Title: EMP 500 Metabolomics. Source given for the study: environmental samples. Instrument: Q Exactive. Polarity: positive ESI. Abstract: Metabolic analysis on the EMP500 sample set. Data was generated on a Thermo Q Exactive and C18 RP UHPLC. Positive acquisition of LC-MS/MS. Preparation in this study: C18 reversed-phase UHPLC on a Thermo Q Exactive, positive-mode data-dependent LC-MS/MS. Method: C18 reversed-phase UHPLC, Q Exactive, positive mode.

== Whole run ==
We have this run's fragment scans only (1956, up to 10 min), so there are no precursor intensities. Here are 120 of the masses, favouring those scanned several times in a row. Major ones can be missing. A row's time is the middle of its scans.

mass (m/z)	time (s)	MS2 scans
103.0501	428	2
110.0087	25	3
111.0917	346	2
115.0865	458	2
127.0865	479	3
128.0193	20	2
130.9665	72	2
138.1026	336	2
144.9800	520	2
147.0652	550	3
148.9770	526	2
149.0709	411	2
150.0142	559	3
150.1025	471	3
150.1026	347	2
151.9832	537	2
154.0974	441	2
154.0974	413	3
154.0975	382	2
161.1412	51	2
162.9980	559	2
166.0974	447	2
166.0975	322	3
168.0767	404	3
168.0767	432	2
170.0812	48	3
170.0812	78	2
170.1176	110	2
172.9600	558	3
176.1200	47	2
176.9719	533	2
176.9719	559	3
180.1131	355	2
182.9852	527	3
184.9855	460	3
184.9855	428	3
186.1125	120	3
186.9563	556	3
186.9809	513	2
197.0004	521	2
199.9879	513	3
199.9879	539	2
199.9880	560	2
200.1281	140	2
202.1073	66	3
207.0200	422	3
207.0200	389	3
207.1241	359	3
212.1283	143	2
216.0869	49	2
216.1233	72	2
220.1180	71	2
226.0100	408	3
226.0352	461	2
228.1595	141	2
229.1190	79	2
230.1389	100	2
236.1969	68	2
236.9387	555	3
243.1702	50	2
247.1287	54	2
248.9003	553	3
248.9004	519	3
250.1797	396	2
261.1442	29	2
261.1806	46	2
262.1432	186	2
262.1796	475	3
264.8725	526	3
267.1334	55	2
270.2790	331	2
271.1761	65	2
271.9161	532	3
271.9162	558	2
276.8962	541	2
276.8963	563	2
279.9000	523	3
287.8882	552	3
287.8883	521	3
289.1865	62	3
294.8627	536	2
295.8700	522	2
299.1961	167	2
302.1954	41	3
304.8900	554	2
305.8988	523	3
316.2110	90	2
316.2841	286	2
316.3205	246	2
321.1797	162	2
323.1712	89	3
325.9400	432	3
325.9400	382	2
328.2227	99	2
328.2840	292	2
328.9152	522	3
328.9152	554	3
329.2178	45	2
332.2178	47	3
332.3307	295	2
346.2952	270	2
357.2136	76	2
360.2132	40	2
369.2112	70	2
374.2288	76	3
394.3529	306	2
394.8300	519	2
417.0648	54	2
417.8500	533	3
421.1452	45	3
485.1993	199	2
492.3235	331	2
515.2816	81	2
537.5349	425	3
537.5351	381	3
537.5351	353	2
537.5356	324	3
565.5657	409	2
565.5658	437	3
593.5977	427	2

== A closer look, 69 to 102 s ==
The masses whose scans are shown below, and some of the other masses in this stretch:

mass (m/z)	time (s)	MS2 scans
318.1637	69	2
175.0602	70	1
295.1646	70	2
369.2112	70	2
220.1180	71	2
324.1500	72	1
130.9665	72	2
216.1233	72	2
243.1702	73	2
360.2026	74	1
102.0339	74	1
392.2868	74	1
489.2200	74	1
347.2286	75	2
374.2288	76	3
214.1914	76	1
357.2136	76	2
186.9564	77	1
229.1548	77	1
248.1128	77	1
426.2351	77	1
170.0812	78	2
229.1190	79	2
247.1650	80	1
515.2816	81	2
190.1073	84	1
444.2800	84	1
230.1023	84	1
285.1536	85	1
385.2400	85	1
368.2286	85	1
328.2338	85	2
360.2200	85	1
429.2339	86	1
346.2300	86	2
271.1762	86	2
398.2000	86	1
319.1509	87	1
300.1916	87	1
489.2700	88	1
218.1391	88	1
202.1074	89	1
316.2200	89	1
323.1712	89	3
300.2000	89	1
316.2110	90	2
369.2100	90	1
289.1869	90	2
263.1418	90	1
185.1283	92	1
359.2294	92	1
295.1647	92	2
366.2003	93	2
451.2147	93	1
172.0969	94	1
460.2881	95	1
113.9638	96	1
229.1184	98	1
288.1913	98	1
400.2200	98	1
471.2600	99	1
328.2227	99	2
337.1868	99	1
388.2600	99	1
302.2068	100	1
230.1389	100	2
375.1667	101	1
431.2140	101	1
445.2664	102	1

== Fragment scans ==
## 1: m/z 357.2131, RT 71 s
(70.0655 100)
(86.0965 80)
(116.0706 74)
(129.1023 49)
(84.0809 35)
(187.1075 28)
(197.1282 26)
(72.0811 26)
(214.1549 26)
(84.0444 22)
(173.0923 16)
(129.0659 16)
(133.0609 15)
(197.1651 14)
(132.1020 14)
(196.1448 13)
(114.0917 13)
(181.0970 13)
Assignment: Likely formula C16H28N4O5 ([M+H]+, ion C16H29N4O5+). Class: Carboxylic acids and derivatives.
Ranked candidates for C16H28N4O5 [M+H]+:
  Gln-Ile-Pro, CCC(C)C(NC(=O)C(N)CCC(N)=O)C(=O)N1CCCC1C(=O)O 0.14
  Gln-Leu-Pro, CC(C)CC(NC(=O)C(N)CCC(N)=O)C(=O)N1CCCC1C(=O)O 0.08
  none of these 0.78
Peak formulas, by exact mass:
  70.0655 C4H8N+
  72.0811 C4H10N+
  84.0444 C4H6NO+
  84.0809 C5H10N+
  86.0965 C5H12N+
  114.0917 C6H12NO+
  116.0706 C5H10NO2+
  129.0659 C5H9N2O2+
  129.1023 C6H13N2O+
  132.1020 C6H14NO2+
  133.0609 C4H9N2O3+
  173.0923 C7H13N2O3+ loss of C9H16N2O2
  181.0970 C9H13N2O2+ loss of C7H16N2O3
  187.1075 C8H15N2O3+ loss of C8H14N2O2
  196.1448 C10H18N3O+ loss of C6H11NO4
  197.1282 C10H17N2O2+ loss of C6H12N2O3
  197.1651 C11H21N2O+ loss of C5H8N2O4
  214.1549 C10H20N3O2+ loss of C6H9NO3

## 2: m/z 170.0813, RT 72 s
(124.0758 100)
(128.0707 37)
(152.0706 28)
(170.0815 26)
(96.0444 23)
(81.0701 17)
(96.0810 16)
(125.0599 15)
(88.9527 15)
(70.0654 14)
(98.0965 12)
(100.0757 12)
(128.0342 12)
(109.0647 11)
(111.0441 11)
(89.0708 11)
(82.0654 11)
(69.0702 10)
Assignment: Likely formula C8H11NO3 ([M+H]+, ion C8H12NO3+).
Peak formulas, by exact mass:
  69.0702 C5H9+ loss of C3H3NO3
  70.0654 C4H8N+ loss of C4H4O3
  81.0701 C6H9+ loss of C2H3NO3
  82.0654 C5H8N+ loss of C3H4O3
  96.0444 C5H6NO+ loss of C3H6O2
  96.0810 C6H10N+ loss of C2H2O3
  98.0965 C6H12N+ loss of C2O3
  100.0757 C5H10NO+ loss of C3H2O2
  109.0647 C7H9O+ loss of CH3NO2
  111.0441 C6H7O2+ loss of C2H5NO
  124.0758 C7H10NO+ loss of CH2O2
  125.0599 C7H9O2+ loss of CH3NO
  128.0342 C5H6NO3+ loss of C3H6
  128.0707 C6H10NO2+ loss of C2H2O
  152.0706 C8H10NO2+ loss of H2O
  170.0815 C8H12NO3+ (precursor)

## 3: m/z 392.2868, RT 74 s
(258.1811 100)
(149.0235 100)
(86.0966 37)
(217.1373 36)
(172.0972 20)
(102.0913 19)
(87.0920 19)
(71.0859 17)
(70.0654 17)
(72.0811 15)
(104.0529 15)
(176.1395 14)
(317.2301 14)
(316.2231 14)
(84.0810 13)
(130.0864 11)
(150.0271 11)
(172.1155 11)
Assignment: Fragments with one fitting formula: 172.0972 C8H14NO3+, 130.0864 C6H12NO2+, 87.0920 C4H11N2+, 86.0966 C5H12N+, 84.0810 C5H10N+, 72.0811 C4H10N+, 71.0859 C5H11+, 70.0654 C4H8N+. Formula: undetermined. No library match.

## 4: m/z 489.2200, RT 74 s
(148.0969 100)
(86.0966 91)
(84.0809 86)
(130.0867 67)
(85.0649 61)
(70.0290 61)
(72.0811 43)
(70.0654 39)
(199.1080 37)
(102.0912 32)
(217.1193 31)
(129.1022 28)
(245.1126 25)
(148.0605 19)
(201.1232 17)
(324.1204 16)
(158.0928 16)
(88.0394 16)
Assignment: Fragments with one fitting formula: 148.0969 C6H14NO3+, 130.0867 C6H12NO2+, 88.0394 C3H6NO2+, 86.0966 C5H12N+, 85.0649 C5H9O+, 84.0809 C5H10N+, 72.0811 C4H10N+, 70.0654 C4H8N+, 70.0290 C3H4NO+. Formula: undetermined. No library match.

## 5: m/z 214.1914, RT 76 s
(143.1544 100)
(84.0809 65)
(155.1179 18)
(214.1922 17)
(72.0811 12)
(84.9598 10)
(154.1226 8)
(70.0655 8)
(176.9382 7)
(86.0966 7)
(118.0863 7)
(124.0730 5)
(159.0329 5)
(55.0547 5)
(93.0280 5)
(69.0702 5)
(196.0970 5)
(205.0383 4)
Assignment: Tentative composition C11H24N3O+.
Peak formulas, by exact mass:
  55.0547 C4H7+ loss of C7H17N3O
  69.0702 C5H9+ loss of C6H15N3O
  70.0655 C4H8N+ loss of C7H16N2O
  72.0811 C4H10N+ loss of C7H14N2O
  84.0809 C5H10N+ loss of C6H14N2O
  86.0966 C5H12N+ loss of C6H12N2O
  143.1544 C8H19N2+ loss of C3H5NO
  154.1226 C9H16NO+ loss of C2H8N2
  155.1179 C8H15N2O+ loss of C3H9N
  214.1922 C11H24N3O+ (precursor)

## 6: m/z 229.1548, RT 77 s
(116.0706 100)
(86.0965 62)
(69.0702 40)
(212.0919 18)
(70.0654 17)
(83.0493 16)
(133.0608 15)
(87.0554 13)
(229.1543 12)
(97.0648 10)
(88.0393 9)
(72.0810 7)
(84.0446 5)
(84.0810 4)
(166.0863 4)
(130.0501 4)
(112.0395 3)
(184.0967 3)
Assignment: Likely formula C11H20N2O3 ([M+H]+, ion C11H21N2O3+). Class: Carboxylic acids and derivatives.
Ranked candidates for C11H20N2O3 [M+H]+:
  H-Ile-Pro-OH, CCC(C)C(N)C(=O)N1CCCC1C(=O)O 0.16
  Leucylproline, CC(C)CC(N)C(=O)N1CCCC1C(=O)O 0.04
  none of these 0.80
Peak formulas, by exact mass:
  69.0702 C5H9+ loss of C6H12N2O3
  70.0654 C4H8N+ loss of C7H13NO3
  72.0810 C4H10N+ loss of C7H11NO3
  83.0493 C5H7O+ loss of C6H14N2O2
  84.0446 C4H6NO+ loss of C7H15NO2
  86.0965 C5H12N+ loss of C6H9NO3
  87.0554 C3H7N2O+ loss of C8H14O2
  88.0393 C3H6NO2+ loss of C8H15NO
  97.0648 C6H9O+ loss of C5H12N2O2
  116.0706 C5H10NO2+ loss of C6H11NO
  133.0608 C4H9N2O3+ loss of C7H12
  229.1543 C11H21N2O3+ (precursor)

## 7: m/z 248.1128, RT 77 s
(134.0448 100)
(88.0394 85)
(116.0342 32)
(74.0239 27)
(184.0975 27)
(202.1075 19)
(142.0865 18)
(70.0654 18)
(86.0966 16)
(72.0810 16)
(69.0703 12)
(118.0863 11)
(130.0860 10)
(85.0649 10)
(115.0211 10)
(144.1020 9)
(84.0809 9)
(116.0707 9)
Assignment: Likely formula C10H17NO6 ([M+H]+, ion C10H18NO6+). Class: Carboxylic acids and derivatives.
Peak formulas, by exact mass:
  69.0703 C5H9+ loss of C5H9NO6
  70.0654 C4H8N+ loss of C6H10O6
  72.0810 C4H10N+ loss of C6H8O6
  74.0239 C2H4NO2+ loss of C8H14O4
  84.0809 C5H10N+ loss of C5H8O6
  85.0649 C5H9O+ loss of C5H9NO5
  86.0966 C5H12N+ loss of C5H6O6
  88.0394 C3H6NO2+ loss of C7H12O4
  116.0342 C4H6NO3+ loss of C6H12O3
  116.0707 C5H10NO2+ loss of C5H8O4
  118.0863 C5H12NO2+ loss of C5H6O4
  130.0860 C6H12NO2+ loss of C4H6O4
  134.0448 C4H8NO4+ loss of C6H10O2
  142.0865 C7H12NO2+ loss of C3H6O4
  144.1020 C7H14NO2+ loss of C3H4O4
  184.0975 C9H14NO3+ loss of CH2O2 + H2O
  202.1075 C9H16NO4+ loss of CH2O2

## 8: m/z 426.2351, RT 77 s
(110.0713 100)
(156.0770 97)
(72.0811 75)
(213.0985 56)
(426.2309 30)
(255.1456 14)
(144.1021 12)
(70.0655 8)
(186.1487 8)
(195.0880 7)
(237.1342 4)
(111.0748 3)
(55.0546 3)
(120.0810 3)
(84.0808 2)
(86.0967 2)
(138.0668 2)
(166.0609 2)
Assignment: Likely formula C19H31N5O6 ([M+H]+, ion C19H32N5O6+).
Ranked candidates for C19H31N5O6 [M+H]+:
  CC(O)C(=O)NC(C(=O)NC(C(=O)NC(Cc1cnc[nH]1)C(=O)O)C(C)C)C(C)C (in silico) 0.09
  CCCC(NC(=O)C(NC(=O)C(C)O)C(C)C)C(=O)NC(Cc1cnc[nH]1)C(=O)O (in silico) 0.04
  none of these 0.87
Peak formulas, by exact mass:
  70.0655 C4H8N+
  72.0811 C4H10N+
  110.0713 C5H8N3+
  144.1021 C7H14NO2+
  156.0770 C6H10N3O2+
  186.1487 C10H20NO2+
  195.0880 C8H11N4O2+
  213.0985 C8H13N4O3+
  255.1456 C11H19N4O3+ loss of C8H13NO3
  426.2309 C19H32N5O6+ (precursor)

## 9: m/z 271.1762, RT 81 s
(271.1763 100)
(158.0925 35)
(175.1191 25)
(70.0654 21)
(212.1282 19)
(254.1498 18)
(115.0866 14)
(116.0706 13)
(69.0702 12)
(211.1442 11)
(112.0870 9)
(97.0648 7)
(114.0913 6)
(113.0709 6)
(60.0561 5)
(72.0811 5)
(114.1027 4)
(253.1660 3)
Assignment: Likely formula C12H22N4O3 ([M+H]+, ion C12H23N4O3+). Class: Carboxylic acids and derivatives.
Ranked candidates for C12H22N4O3 [M+H]+:
  CCCC=CC(=O)NC(CCCNC(=N)N)C(=O)O (in silico) 0.11
  none of these 0.89
Peak formulas, by exact mass:
  69.0702 C5H9+
  70.0654 C4H8N+
  72.0811 C4H10N+ loss of C8H13N3O3
  97.0648 C6H9O+ loss of C6H14N4O2
  112.0870 C5H10N3+ loss of C7H13NO3
  113.0709 C5H9N2O+ loss of C7H14N2O2
  114.0913 C6H12NO+ loss of C6H11N3O2
  114.1027 C5H12N3+ loss of C7H11NO3
  115.0866 C5H11N2O+ loss of C7H12N2O2
  116.0706 C5H10NO2+ loss of C7H13N3O
  158.0925 C6H12N3O2+ loss of C6H11NO
  175.1191 C6H15N4O2+ loss of C6H8O
  211.1442 C11H19N2O2+ loss of CH4N2O
  212.1282 C11H18NO3+ loss of CH5N3
  253.1660 C12H21N4O2+ loss of H2O
  254.1498 C12H20N3O3+ loss of NH3
  271.1763 C12H23N4O3+ (precursor)

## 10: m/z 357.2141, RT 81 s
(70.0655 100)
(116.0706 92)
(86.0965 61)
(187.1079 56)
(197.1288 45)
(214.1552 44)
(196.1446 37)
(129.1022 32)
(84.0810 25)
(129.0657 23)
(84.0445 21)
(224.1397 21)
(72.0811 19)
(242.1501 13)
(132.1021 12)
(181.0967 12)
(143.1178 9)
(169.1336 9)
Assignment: Likely formula C16H28N4O5 ([M+H]+, ion C16H29N4O5+). Class: Carboxylic acids and derivatives.
Ranked candidates for C16H28N4O5 [M+H]+:
  Gln-Ile-Pro, CCC(C)C(NC(=O)C(N)CCC(N)=O)C(=O)N1CCCC1C(=O)O 0.14
  Gln-Leu-Pro, CC(C)CC(NC(=O)C(N)CCC(N)=O)C(=O)N1CCCC1C(=O)O 0.08
  none of these 0.78
Peak formulas, by exact mass:
  70.0655 C4H8N+
  72.0811 C4H10N+
  84.0445 C4H6NO+
  84.0810 C5H10N+
  86.0965 C5H12N+
  116.0706 C5H10NO2+
  129.0657 C5H9N2O2+
  129.1022 C6H13N2O+
  132.1021 C6H14NO2+
  143.1178 C7H15N2O+
  169.1336 C9H17N2O+ loss of C7H12N2O4
  181.0967 C9H13N2O2+ loss of C7H16N2O3
  187.1079 C8H15N2O3+ loss of C8H14N2O2
  196.1446 C10H18N3O+ loss of C6H11NO4
  197.1288 C10H17N2O2+ loss of C6H12N2O3
  214.1552 C10H20N3O2+ loss of C6H9NO3
  224.1397 C11H18N3O2+ loss of C5H11NO3
  242.1501 C11H20N3O3+ loss of C5H9NO2

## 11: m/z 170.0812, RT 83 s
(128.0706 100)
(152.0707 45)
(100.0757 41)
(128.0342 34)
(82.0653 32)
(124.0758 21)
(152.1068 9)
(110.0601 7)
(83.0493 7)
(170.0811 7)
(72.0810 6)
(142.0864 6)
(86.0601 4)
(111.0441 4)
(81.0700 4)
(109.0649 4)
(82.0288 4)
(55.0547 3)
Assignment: Composition C8H12NO3+; not identified further.
Peak formulas, by exact mass:
  72.0810 C4H10N+ loss of C4H2O3
  81.0700 C6H9+ loss of C2H3NO3
  82.0653 C5H8N+ loss of C3H4O3
  83.0493 C5H7O+ loss of C3H5NO2
  86.0601 C4H8NO+ loss of C4H4O2
  100.0757 C5H10NO+ loss of C3H2O2
  110.0601 C6H8NO+ loss of C2H4O2
  111.0441 C6H7O2+ loss of C2H5NO
  124.0758 C7H10NO+ loss of CH2O2
  128.0342 C5H6NO3+ loss of C3H6
  128.0706 C6H10NO2+ loss of C2H2O
  142.0864 C7H12NO2+ loss of CO
  152.0707 C8H10NO2+ loss of H2O
  170.0811 C8H12NO3+ (precursor)

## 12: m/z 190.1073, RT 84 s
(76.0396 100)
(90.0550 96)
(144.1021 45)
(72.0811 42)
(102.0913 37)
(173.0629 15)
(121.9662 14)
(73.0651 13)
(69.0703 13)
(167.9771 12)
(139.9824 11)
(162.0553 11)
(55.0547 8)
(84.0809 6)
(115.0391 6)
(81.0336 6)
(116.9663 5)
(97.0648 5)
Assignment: Composition C8H16NO4+; not identified further. Class: Carboxylic acids and derivatives.
Peak formulas, by exact mass:
  55.0547 C4H7+ loss of C4H9NO4
  69.0703 C5H9+ loss of C3H7NO4
  72.0811 C4H10N+ loss of C4H6O4
  73.0651 C4H9O+ loss of C4H7NO3
  76.0396 C2H6NO2+ loss of C6H10O2
  81.0336 C5H5O+
  84.0809 C5H10N+ loss of C3H6O4
  90.0550 C3H8NO2+ loss of C5H8O2
  97.0648 C6H9O+ loss of C2H7NO3
  102.0913 C5H12NO+ loss of C3H4O3
  115.0391 C5H7O3+ loss of C3H9NO
  144.1021 C7H14NO2+ loss of CH2O2

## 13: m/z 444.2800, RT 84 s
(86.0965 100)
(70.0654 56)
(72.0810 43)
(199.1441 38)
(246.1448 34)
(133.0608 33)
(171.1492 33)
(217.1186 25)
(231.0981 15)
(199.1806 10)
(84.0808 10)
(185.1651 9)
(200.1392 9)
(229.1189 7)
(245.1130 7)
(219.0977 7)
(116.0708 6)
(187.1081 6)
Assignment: Tentative composition C20H38N5O6+.
Ranked candidates for C20H37N5O6 [M+H]+:
  CCC(C)C(NC(=O)C(NC(=O)C(N)C(C)C)C(C)C)C(=O)NC(CC(N)=O)C(=O)O 0.33
  none of these 0.67
Peak formulas, by exact mass:
  70.0654 C4H8N+
  72.0810 C4H10N+
  84.0808 C5H10N+
  86.0965 C5H12N+
  116.0708 C5H10NO2+
  133.0608 C4H9N2O3+
  171.1492 C9H19N2O+
  185.1651 C10H21N2O+
  187.1081 C8H15N2O3+
  199.1441 C10H19N2O2+
  199.1806 C11H23N2O+
  200.1392 C9H18N3O2+
  217.1186 C9H17N2O4+
  219.0977 C8H15N2O5+
  229.1189 C10H17N2O4+
  231.0981 C9H15N2O5+
  245.1130 C10H17N2O5+ loss of C10H21N3O
  246.1448 C10H20N3O4+ loss of C10H18N2O2

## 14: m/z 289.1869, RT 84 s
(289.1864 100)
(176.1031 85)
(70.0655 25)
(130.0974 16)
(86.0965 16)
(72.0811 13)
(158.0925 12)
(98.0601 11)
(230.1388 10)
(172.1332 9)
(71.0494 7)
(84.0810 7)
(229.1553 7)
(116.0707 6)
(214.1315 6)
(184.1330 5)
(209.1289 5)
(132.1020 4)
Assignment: Likely formula C12H24N4O4 ([M+H]+, ion C12H25N4O4+). Class: Carboxylic acids and derivatives.
Peak formulas, by exact mass:
  70.0655 C4H8N+
  71.0494 C4H7O+
  72.0811 C4H10N+
  84.0810 C5H10N+
  86.0965 C5H12N+
  98.0601 C5H8NO+ loss of C7H17N3O3
  116.0707 C5H10NO2+ loss of C7H15N3O2
  130.0974 C5H12N3O+ loss of C7H13NO3
  158.0925 C6H12N3O2+ loss of C6H13NO2
  172.1332 C9H18NO2+ loss of C3H7N3O2
  176.1031 C6H14N3O3+ loss of C6H11NO
  184.1330 C10H18NO2+ loss of C2H7N3O2
  209.1289 C11H17N2O2+
  229.1553 C11H21N2O3+ loss of CH4N2O
  230.1388 C11H20NO4+ loss of CH5N3
  289.1864 C12H25N4O4+ (precursor)

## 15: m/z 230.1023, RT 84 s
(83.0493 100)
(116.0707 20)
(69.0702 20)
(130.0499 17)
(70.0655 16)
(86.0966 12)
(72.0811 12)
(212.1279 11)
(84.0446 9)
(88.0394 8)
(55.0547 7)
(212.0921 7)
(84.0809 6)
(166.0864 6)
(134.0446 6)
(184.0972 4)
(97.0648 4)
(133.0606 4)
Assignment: Likely formula C10H15NO5 ([M+H]+, ion C10H16NO5+).
Ranked candidates for C10H15NO5 [M+H]+:
  2-(3-methylbut-2-enoylamino)pentanedioic acid, CC(C)=CC(=O)NC(CCC(=O)O)C(=O)O 0.21
  2-(2-methylbut-2-enoylamino)pentanedioic acid, CC=C(C)C(=O)NC(CCC(=O)O)C(=O)O 0.20
  2-(pent-2-enoylamino)pentanedioic acid, CCC=CC(=O)NC(CCC(=O)O)C(=O)O (in silico) 0.04
  none of these 0.55
Peak formulas, by exact mass:
  55.0547 C4H7+ loss of C6H9NO5
  69.0702 C5H9+ loss of C5H7NO5
  70.0655 C4H8N+ loss of C6H8O5
  72.0811 C4H10N+ loss of C6H6O5
  83.0493 C5H7O+ loss of C5H9NO4
  84.0446 C4H6NO+ loss of C6H10O4
  84.0809 C5H10N+ loss of C5H6O5
  86.0966 C5H12N+ loss of C5H4O5
  88.0394 C3H6NO2+ loss of C7H10O3
  97.0648 C6H9O+ loss of C4H7NO4
  116.0707 C5H10NO2+ loss of C5H6O3
  130.0499 C5H8NO3+ loss of C5H8O2
  134.0446 C4H8NO4+ loss of C6H8O
  166.0864 C9H12NO2+ loss of CH2O2 + H2O
  184.0972 C9H14NO3+ loss of CH2O2
  212.0921 C10H14NO4+ loss of H2O

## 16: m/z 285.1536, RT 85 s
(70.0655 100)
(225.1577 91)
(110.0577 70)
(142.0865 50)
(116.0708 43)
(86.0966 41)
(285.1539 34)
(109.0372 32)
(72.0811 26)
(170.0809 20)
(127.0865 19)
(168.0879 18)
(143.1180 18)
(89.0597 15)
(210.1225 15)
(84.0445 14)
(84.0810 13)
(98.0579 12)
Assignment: Neutral losses: C2H5NO2 to 210.1225. Fragments with one fitting formula: 143.1180 C7H15N2O+, 142.0865 C7H12NO2+, 116.0708 C5H10NO2+, 89.0597 C4H9O2+, 86.0966 C5H12N+, 84.0810 C5H10N+, 84.0445 C4H6NO+, 72.0811 C4H10N+, 70.0655 C4H8N+. Formula: undetermined. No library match.

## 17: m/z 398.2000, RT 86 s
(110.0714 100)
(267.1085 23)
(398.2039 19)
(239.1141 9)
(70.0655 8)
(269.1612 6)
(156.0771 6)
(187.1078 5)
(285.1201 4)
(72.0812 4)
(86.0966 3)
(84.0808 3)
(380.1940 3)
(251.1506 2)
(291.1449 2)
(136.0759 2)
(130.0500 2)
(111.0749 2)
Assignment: Fragments with one fitting formula: 110.0714 C5H8N3+, 70.0655 C4H8N+. Formula: undetermined. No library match.

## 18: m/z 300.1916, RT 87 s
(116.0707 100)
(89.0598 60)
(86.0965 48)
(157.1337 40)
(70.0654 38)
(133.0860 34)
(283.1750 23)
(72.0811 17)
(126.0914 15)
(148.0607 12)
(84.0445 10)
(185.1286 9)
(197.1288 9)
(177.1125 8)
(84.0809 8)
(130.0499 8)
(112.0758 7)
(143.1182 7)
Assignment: Likely formula C14H25N3O4 ([M+H]+, ion C14H26N3O4+).
Ranked candidates for C14H25N3O4 [M+H]+:
  Ala-Ile-Pro, CCC(C)C(NC(=O)C(C)N)C(=O)N1CCCC1C(=O)O 0.07
  Leu-Ala-Pro, CC(C)CC(N)C(=O)NC(C)C(=O)N1CCCC1C(=O)O 0.07
  Ala-Leu-Pro, CC(C)CC(NC(=O)C(C)N)C(=O)N1CCCC1C(=O)O 0.03
  Ile-Ala-Pro, CCC(C)C(N)C(=O)NC(C)C(=O)N1CCCC1C(=O)O 0.03
  none of these 0.80
Peak formulas, by exact mass:
  70.0654 C4H8N+
  72.0811 C4H10N+
  84.0445 C4H6NO+
  84.0809 C5H10N+
  86.0965 C5H12N+
  112.0758 C6H10NO+ loss of C8H16N2O3
  116.0707 C5H10NO2+ loss of C9H16N2O2
  126.0914 C7H12NO+ loss of C7H14N2O3
  130.0499 C5H8NO3+ loss of C9H18N2O
  143.1182 C7H15N2O+ loss of C7H11NO3
  148.0607 C5H10NO4+ loss of C9H16N2
  157.1337 C8H17N2O+ loss of C6H9NO3
  185.1286 C9H17N2O2+ loss of C5H9NO2
  197.1288 C10H17N2O2+ loss of C4H9NO2

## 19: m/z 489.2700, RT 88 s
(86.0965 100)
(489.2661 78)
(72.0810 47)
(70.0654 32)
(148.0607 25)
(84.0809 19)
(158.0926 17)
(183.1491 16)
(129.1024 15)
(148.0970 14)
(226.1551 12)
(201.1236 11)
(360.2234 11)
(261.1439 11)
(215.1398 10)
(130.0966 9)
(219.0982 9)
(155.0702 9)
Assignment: Fragments with one fitting formula: 148.0970 C6H14NO3+, 129.1024 C6H13N2O+, 86.0965 C5H12N+, 84.0809 C5H10N+, 72.0810 C4H10N+, 70.0654 C4H8N+. Formula candidates: C25H37N4O6+, score 0.09. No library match.

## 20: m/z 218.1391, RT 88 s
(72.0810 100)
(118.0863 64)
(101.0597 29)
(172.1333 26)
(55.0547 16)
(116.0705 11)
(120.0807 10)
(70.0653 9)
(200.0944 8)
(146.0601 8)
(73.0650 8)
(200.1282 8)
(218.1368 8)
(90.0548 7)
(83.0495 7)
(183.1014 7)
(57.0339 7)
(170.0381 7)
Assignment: Level 3: related to the [M+H]+ ion of 3-hydroxypentanoyl leucine, CCC(O)CC(=O)NC(CC(C)C)C(=O)O, with -CH2 (-14.0157 Da). So [M+H]+ of C10H19NO4. The scaffold is a hypothesis.
Peak formulas, by exact mass:
  55.0547 C4H7+ loss of C6H13NO4
  72.0810 C4H10N+ loss of C6H10O4
  83.0495 C5H7O+ loss of C5H13NO3
  101.0597 C5H9O2+ loss of C5H11NO2
  116.0705 C5H10NO2+ loss of C5H10O2
  118.0863 C5H12NO2+ loss of C5H8O2
  172.1333 C9H18NO2+ loss of CH2O2
  200.1282 C10H18NO3+ loss of H2O
  218.1368 C10H20NO4+ (precursor)

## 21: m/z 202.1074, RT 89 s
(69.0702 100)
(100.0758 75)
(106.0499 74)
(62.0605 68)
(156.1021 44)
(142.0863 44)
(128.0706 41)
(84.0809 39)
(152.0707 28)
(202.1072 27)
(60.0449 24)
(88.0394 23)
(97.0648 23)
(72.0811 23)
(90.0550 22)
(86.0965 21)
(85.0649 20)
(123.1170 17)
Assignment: Composition C9H16NO4+; not identified further.
Peak formulas, by exact mass:
  60.0449 C2H6NO+ loss of C7H10O3
  62.0605 C2H8NO+ loss of C7H8O3
  69.0702 C5H9+ loss of C4H7NO4
  72.0811 C4H10N+ loss of C5H6O4
  84.0809 C5H10N+ loss of C4H6O4
  85.0649 C5H9O+ loss of C4H7NO3
  86.0965 C5H12N+ loss of C4H4O4
  88.0394 C3H6NO2+ loss of C6H10O2
  90.0550 C3H8NO2+ loss of C6H8O2
  97.0648 C6H9O+ loss of C3H7NO3
  100.0758 C5H10NO+ loss of C4H6O3
  106.0499 C3H8NO3+ loss of C6H8O
  128.0706 C6H10NO2+ loss of C3H6O2
  142.0863 C7H12NO2+ loss of C2H4O2
  152.0707 C8H10NO2+
  156.1021 C8H14NO2+ loss of CH2O2
  202.1072 C9H16NO4+ (precursor)

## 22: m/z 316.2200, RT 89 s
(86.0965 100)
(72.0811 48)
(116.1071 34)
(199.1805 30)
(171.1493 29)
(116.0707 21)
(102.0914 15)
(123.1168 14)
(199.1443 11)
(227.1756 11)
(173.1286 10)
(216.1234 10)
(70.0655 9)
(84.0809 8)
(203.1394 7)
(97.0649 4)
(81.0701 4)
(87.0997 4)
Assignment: Likely formula C15H29N3O4 ([M+H]+, ion C15H30N3O4+).
Ranked candidates for C15H29N3O4 [M+H]+:
  Ile-Ile-Ala, CCC(C)C(N)C(=O)NC(C(=O)NC(C)C(=O)O)C(C)CC 0.09
  Leu-Ile-Ala, CCC(C)C(NC(=O)C(N)CC(C)C)C(=O)NC(C)C(=O)O 0.09
  Ile-Leu-Ala, CCC(C)C(N)C(=O)NC(CC(C)C)C(=O)NC(C)C(=O)O 0.04
  none of these 0.78
Peak formulas, by exact mass:
  70.0655 C4H8N+
  72.0811 C4H10N+
  84.0809 C5H10N+
  86.0965 C5H12N+
  97.0649 C6H9O+
  102.0914 C5H12NO+
  116.0707 C5H10NO2+
  116.1071 C6H14NO+
  123.1168 C9H15+ loss of C6H15N3O4
  171.1493 C9H19N2O+ loss of C6H11NO3
  173.1286 C8H17N2O2+ loss of C7H13NO2
  199.1443 C10H19N2O2+ loss of C5H11NO2
  199.1805 C11H23N2O+ loss of C4H7NO3
  203.1394 C9H19N2O3+ loss of C6H11NO
  216.1234 C10H18NO4+ loss of C5H12N2
  227.1756 C12H23N2O2+ loss of C3H7NO2

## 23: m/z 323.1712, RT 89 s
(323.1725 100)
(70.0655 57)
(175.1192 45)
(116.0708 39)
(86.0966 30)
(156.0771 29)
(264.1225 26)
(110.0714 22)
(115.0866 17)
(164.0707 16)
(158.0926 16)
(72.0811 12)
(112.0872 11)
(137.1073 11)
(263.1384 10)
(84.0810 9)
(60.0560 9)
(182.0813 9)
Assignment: Composition C15H23N4O4+; not identified further. Class: Carboxylic acids and derivatives.
Peak formulas, by exact mass:
  70.0655 C4H8N+
  72.0811 C4H10N+
  84.0810 C5H10N+
  86.0966 C5H12N+
  110.0714 C5H8N3+
  112.0872 C5H10N3+
  115.0866 C5H11N2O+
  116.0708 C5H10NO2+
  137.1073 C8H13N2+ loss of C7H10N2O4
  156.0771 C6H10N3O2+ loss of C9H13NO2
  158.0926 C6H12N3O2+ loss of C9H11NO2
  164.0707 C9H10NO2+ loss of C6H13N3O2
  175.1192 C6H15N4O2+ loss of C9H8O2
  182.0813 C9H12NO3+ loss of C6H11N3O
  263.1384 C14H19N2O3+ loss of CH4N2O
  264.1225 C14H18NO4+ loss of CH5N3
  323.1725 C15H23N4O4+ (precursor)

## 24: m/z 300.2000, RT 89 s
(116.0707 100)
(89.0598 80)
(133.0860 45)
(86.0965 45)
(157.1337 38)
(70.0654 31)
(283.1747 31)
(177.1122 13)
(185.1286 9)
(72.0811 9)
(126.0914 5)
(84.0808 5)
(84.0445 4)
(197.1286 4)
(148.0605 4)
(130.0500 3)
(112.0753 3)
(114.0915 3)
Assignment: Composition C12H30NO7+; not identified further. Class: Organooxygen compounds.
Peak formulas, by exact mass:
  89.0598 C4H9O2+
  133.0860 C6H13O3+
  283.1747 C12H27O7+ loss of NH3

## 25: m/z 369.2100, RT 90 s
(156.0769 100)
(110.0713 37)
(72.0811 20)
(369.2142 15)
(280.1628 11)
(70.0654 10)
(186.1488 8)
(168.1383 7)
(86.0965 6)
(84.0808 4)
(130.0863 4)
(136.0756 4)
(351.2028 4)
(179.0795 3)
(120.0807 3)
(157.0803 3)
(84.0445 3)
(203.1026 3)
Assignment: Fragments with one fitting formula: 156.0769 C6H10N3O2+, 110.0713 C5H8N3+, 86.0965 C5H12N+, 72.0811 C4H10N+, 70.0654 C4H8N+. Formula: undetermined. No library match.

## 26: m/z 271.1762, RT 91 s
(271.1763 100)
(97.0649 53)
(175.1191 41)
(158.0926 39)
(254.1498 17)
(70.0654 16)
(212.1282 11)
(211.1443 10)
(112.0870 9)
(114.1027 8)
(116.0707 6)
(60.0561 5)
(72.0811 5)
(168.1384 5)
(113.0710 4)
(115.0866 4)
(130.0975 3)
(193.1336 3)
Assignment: Comes out with scan 14, and together they fit one molecule, C12H24N4O4, as [M+H]+ there and [M+H-H2O]+ here. The ion is then C12H23N4O3+.
Ranked candidates for C12H22N4O3 [M+H]+:
  CCCC=CC(=O)NC(CCCNC(=N)N)C(=O)O (in silico) 0.11
  none of these 0.89
Peak formulas, by exact mass:
  70.0654 C4H8N+
  72.0811 C4H10N+ loss of C8H13N3O3
  97.0649 C6H9O+ loss of C6H14N4O2
  112.0870 C5H10N3+ loss of C7H13NO3
  113.0710 C5H9N2O+ loss of C7H14N2O2
  114.1027 C5H12N3+ loss of C7H11NO3
  115.0866 C5H11N2O+ loss of C7H12N2O2
  116.0707 C5H10NO2+ loss of C7H13N3O
  130.0975 C5H12N3O+ loss of C7H11NO2
  158.0926 C6H12N3O2+ loss of C6H11NO
  168.1384 C10H18NO+ loss of C2H5N3O2
  175.1191 C6H15N4O2+ loss of C6H8O
  193.1336 C11H17N2O+ loss of CH6N2O2
  211.1443 C11H19N2O2+ loss of CH4N2O
  212.1282 C11H18NO3+ loss of CH5N3
  254.1498 C12H20N3O3+ loss of NH3
  271.1763 C12H23N4O3+ (precursor)

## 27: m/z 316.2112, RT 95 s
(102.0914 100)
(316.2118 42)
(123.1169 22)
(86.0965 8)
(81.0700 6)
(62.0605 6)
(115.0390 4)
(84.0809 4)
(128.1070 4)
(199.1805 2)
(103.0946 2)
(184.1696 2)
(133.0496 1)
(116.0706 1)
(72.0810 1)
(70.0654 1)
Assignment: Likely formula C16H29NO5 ([M+H]+, ion C16H30NO5+).
Ranked candidates for C16H29NO5 [M+H]+:
  COC(=O)CCC(=O)OCCN1C(C)(C)CC(O)CC1(C)C 0.11
  CC1(C)CC(OC(=O)CCCC(=O)O)CC(C)(C)N1CCO (in silico) 0.03
  COC(=O)CCC(=O)OC1CC(C)(C)N(CCO)C(C)(C)C1 (in silico) 0.03
  none of these 0.83
Peak formulas, by exact mass:
  62.0605 C2H8NO+
  81.0700 C6H9+
  86.0965 C5H12N+
  102.0914 C5H12NO+
  115.0390 C5H7O3+
  123.1169 C9H15+ loss of C7H15NO5
  316.2118 C16H30NO5+ (precursor)

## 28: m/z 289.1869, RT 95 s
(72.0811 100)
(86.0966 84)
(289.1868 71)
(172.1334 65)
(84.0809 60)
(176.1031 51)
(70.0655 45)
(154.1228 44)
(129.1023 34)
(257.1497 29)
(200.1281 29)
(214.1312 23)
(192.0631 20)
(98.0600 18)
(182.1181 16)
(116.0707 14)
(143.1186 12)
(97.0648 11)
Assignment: Likely formula C12H24N4O4 ([M+H]+, ion C12H25N4O4+).
Peak formulas, by exact mass:
  70.0655 C4H8N+
  72.0811 C4H10N+
  84.0809 C5H10N+
  86.0966 C5H12N+
  97.0648 C6H9O+ loss of C6H16N4O3
  98.0600 C5H8NO+ loss of C7H17N3O3
  116.0707 C5H10NO2+ loss of C7H15N3O2
  129.1023 C6H13N2O+ loss of C6H12N2O3
  143.1186 C7H15N2O+ loss of C5H10N2O3
  154.1228 C9H16NO+ loss of C3H9N3O3
  172.1334 C9H18NO2+ loss of C3H7N3O2
  176.1031 C6H14N3O3+ loss of C6H11NO
  182.1181 C10H16NO2+ loss of C2H9N3O2
  200.1281 C10H18NO3+ loss of C2H7N3O
  289.1868 C12H25N4O4+ (precursor)

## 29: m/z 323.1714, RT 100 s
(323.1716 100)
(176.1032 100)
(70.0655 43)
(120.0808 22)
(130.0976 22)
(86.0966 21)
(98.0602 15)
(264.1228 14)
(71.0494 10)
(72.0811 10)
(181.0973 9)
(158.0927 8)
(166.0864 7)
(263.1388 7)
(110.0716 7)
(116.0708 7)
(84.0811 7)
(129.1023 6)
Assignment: Likely formula C15H22N4O4 ([M+H]+, ion C15H23N4O4+). Class: Carboxylic acids and derivatives. This scan alone may not settle the call.
Peak formulas, by exact mass:
  70.0655 C4H8N+
  71.0494 C4H7O+
  72.0811 C4H10N+
  84.0811 C5H10N+
  86.0966 C5H12N+
  98.0602 C5H8NO+
  110.0716 C5H8N3+
  116.0708 C5H10NO2+
  120.0808 C8H10N+
  129.1023 C6H13N2O+ loss of C9H10N2O3
  130.0976 C5H12N3O+ loss of C10H11NO3
  158.0927 C6H12N3O2+ loss of C9H11NO2
  166.0864 C9H12NO2+ loss of C6H11N3O2
  176.1032 C6H14N3O3+ loss of C9H9NO
  181.0973 C9H13N2O2+ loss of C6H10N2O2
  263.1388 C14H19N2O3+ loss of CH4N2O
  264.1228 C14H18NO4+ loss of CH5N3
  323.1716 C15H23N4O4+ (precursor)

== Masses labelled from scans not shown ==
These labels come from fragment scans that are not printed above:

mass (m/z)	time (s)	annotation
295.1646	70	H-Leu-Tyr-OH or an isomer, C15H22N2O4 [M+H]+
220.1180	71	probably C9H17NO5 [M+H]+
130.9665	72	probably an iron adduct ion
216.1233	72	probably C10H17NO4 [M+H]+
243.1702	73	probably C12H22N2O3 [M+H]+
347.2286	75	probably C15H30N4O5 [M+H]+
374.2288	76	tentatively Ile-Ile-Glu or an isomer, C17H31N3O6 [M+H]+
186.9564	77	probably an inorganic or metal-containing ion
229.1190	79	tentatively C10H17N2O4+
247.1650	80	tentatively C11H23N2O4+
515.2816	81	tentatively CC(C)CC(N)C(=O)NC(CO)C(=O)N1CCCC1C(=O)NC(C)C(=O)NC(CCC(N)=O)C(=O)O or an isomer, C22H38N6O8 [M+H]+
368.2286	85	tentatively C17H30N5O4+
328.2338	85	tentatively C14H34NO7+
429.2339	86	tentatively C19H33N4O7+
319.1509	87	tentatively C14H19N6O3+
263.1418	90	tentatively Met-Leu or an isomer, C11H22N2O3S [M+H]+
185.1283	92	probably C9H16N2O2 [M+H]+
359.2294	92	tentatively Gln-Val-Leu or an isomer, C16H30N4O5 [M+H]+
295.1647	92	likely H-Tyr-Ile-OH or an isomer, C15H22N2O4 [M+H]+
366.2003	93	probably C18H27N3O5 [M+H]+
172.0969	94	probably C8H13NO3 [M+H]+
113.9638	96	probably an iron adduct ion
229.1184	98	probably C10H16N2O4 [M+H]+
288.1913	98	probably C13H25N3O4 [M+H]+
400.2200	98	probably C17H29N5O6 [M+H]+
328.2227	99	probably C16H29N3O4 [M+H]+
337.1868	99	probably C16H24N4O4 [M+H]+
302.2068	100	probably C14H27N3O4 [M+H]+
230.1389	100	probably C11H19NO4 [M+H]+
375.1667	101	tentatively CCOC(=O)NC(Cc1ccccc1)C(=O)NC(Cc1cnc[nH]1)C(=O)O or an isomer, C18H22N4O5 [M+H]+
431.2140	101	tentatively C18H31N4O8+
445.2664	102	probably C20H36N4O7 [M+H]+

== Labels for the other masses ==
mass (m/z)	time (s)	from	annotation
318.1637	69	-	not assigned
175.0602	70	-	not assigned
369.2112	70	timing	probably [M+Na]+ of the molecule that gives 347.2286 (C15H30N4O5)
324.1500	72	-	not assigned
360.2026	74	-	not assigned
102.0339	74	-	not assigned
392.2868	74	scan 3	not assigned
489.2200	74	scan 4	not assigned
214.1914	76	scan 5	tentatively C11H24N3O+
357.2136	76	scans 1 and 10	probably C16H28N4O5 [M+H]+
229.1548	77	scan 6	probably C11H20N2O3 [M+H]+
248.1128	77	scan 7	probably C10H17NO6 [M+H]+
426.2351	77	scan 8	probably C19H31N5O6 [M+H]+
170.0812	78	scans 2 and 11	probably C8H11NO3 [M+H]+
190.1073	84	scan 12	C8H16NO4+
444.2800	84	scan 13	tentatively C20H38N5O6+
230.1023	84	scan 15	probably C10H15NO5 [M+H]+
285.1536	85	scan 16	not assigned
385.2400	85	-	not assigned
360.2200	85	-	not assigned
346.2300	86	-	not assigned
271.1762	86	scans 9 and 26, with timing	probably [M+H-H2O]+ of the molecule that gives 289.1869 (C12H24N4O4)
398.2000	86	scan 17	not assigned
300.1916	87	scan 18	probably C14H25N3O4 [M+H]+
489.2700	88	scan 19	not assigned
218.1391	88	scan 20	probably C10H19NO4 [M+H]+
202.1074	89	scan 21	C9H16NO4+
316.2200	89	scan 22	probably C15H29N3O4 [M+H]+
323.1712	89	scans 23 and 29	probably C15H22N4O4 [M+H]+
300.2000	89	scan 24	C12H30NO7+
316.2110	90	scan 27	probably C16H29NO5 [M+H]+
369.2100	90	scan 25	not assigned
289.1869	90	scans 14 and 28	probably C12H24N4O4 [M+H]+
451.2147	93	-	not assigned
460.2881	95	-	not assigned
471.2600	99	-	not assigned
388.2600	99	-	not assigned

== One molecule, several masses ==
- At 75 s, 2 masses probably come from one molecule, C15H30N4O5: 347.2286 [M+H]+ and 369.2112 [M+Na]+.
- At 90 s, 2 masses probably come from one molecule, C12H24N4O4: 289.1869 [M+H]+ and 271.1762 [M+H-H2O]+.